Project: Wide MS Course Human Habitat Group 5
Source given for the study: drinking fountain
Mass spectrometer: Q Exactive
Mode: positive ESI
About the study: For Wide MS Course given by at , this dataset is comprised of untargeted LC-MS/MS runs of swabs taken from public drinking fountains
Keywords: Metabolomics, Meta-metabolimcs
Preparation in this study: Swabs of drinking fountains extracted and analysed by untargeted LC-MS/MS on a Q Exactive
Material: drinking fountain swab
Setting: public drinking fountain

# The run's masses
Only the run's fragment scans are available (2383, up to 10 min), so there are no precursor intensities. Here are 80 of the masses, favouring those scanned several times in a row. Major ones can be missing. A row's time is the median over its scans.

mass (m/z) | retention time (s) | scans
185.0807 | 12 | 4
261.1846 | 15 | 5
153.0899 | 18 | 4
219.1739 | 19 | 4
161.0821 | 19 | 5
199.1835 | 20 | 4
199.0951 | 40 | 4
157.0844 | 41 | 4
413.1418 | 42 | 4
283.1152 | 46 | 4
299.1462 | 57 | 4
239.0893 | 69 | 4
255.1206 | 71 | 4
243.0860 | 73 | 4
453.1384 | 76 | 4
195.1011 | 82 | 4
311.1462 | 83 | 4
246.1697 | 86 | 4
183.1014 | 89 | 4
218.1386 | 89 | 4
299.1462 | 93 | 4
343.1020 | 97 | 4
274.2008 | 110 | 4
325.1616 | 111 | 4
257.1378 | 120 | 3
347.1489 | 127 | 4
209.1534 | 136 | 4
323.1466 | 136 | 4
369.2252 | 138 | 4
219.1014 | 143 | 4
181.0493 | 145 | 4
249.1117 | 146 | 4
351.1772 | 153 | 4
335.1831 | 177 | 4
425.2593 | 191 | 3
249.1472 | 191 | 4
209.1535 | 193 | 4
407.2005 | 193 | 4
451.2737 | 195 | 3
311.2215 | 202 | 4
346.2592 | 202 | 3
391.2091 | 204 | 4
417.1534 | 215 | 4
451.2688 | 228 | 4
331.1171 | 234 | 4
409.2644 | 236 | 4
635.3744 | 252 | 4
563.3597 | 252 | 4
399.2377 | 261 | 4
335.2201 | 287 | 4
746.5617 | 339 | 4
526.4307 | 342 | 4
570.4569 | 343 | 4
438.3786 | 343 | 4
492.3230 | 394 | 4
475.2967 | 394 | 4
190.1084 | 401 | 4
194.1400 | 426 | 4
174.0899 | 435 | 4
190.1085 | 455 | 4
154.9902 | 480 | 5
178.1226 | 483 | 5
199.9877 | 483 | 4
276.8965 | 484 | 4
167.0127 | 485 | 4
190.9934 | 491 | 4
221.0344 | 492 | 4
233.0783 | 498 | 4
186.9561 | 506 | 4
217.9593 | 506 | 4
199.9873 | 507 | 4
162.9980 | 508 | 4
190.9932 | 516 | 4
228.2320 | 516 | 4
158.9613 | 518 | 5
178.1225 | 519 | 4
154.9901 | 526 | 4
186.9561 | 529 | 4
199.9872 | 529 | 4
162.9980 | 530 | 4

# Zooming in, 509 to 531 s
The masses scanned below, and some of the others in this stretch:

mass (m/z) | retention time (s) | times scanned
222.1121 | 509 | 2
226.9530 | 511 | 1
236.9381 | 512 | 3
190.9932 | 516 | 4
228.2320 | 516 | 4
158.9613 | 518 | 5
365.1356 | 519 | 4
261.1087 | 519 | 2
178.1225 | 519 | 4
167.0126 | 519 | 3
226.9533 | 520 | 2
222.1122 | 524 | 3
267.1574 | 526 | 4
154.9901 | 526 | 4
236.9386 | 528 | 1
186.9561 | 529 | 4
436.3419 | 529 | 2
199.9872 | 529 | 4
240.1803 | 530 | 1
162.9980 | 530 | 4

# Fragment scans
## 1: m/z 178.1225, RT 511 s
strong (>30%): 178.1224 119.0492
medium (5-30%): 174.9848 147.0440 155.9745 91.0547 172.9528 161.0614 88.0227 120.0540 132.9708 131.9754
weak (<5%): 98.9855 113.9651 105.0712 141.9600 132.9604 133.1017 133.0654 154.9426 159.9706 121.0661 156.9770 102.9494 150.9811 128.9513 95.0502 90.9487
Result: Best ion formula, uncertain: C11H16NO+.

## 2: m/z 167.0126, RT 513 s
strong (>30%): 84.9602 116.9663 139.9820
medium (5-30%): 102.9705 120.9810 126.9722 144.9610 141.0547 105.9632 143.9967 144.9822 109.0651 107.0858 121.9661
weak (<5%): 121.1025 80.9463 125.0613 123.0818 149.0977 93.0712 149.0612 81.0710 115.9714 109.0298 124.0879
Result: Reads as inorganic or metal-containing ion.

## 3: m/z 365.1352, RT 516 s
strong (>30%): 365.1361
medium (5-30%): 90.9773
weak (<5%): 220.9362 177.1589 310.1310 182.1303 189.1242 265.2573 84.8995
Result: Best ion formula, uncertain: C20H22NaO5+. This scan alone may not settle the call.

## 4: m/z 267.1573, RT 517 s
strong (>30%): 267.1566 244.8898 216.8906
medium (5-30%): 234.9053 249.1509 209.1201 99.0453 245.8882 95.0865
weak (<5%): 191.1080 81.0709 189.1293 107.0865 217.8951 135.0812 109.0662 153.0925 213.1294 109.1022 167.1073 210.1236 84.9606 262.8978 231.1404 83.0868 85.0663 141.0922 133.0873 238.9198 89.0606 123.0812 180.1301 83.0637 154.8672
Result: No formula scored well. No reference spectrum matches.

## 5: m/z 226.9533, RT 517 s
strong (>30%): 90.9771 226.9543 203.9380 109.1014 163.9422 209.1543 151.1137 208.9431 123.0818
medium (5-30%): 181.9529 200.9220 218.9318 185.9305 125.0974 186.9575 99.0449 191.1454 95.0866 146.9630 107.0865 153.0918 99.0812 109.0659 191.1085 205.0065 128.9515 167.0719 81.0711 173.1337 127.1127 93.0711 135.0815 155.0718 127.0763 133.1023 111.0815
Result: Reads as salt cluster ion. This scan alone may not settle the call.

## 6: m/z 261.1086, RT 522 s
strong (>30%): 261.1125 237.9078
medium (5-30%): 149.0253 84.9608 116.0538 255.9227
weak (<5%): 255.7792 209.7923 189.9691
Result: Reads as inorganic or metal-containing ion.

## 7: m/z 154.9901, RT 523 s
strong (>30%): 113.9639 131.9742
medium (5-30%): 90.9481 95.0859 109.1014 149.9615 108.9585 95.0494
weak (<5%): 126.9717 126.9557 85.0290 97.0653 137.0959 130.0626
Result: Likely iron adduct ion: FeC4H7N2O+.

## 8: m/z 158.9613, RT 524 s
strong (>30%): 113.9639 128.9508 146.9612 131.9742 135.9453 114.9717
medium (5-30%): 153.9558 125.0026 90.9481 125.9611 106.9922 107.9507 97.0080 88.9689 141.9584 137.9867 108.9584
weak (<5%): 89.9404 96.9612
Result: Reads as salt cluster ion.

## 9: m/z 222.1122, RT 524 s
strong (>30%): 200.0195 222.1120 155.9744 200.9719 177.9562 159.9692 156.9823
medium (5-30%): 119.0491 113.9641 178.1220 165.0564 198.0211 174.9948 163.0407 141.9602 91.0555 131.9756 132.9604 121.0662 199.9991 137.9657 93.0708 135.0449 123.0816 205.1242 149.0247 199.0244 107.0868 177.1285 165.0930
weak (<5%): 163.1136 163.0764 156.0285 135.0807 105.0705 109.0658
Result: Best ion formula, uncertain: C12H16NO3+. The call may need more than this one scan. Much of the strong signal is not assigned to this ion.

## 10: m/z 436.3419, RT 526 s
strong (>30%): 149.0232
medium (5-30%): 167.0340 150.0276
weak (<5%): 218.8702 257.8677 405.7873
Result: C26H46NO4+; most likely C26H42O4 as [M+NH4]+. No structure assigned. Likely class: Benzene and substituted derivatives.
Fragment ions: 167.0340 C8H7O4+; 149.0232 C8H5O3+
Ranked candidates for C26H42O4 [M+NH4]+: Dinonyl phthalate, CCCCCCCCCOC(=O)c1ccccc1C(=O)OCCCCCCCCC, p=0.10; dinonan-2-yl benzene-1,3-dicarboxylate, CCCCCCCC(C)OC(=O)c1cccc(C(=O)OC(C)CCCCCCC)c1, p=0.03; Di(2,6-dimethyl-4-heptyl) phthalate, CC(C)CC(CC(C)C)OC(=O)c1ccccc1C(=O)OC(CC(C)C)CC(C)C, p=0.03; not listed, p=0.84

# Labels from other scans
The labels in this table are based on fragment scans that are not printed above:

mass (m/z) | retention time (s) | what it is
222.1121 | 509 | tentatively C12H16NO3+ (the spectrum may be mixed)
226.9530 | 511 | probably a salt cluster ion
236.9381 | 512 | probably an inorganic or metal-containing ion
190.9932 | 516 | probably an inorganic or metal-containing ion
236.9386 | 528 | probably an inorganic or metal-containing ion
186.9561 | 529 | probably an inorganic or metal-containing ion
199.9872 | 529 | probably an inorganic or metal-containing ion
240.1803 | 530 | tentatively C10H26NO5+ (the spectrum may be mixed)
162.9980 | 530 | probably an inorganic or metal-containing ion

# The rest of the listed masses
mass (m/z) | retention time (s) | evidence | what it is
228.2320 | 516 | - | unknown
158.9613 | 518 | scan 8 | probably a salt cluster ion
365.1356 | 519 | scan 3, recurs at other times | tentatively C20H22NaO5+ (perhaps background, or a peak's tail)
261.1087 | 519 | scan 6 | probably an inorganic or metal-containing ion
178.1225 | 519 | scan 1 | tentatively C11H16NO+
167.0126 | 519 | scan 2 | probably an inorganic or metal-containing ion
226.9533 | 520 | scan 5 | probably a salt cluster ion
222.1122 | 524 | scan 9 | tentatively C12H16NO3+ (the spectrum may be mixed)
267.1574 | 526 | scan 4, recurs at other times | unknown (perhaps background, or a peak's tail)
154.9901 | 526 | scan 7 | probably an iron adduct ion
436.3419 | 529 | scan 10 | probably C26H42O4 [M+NH4]+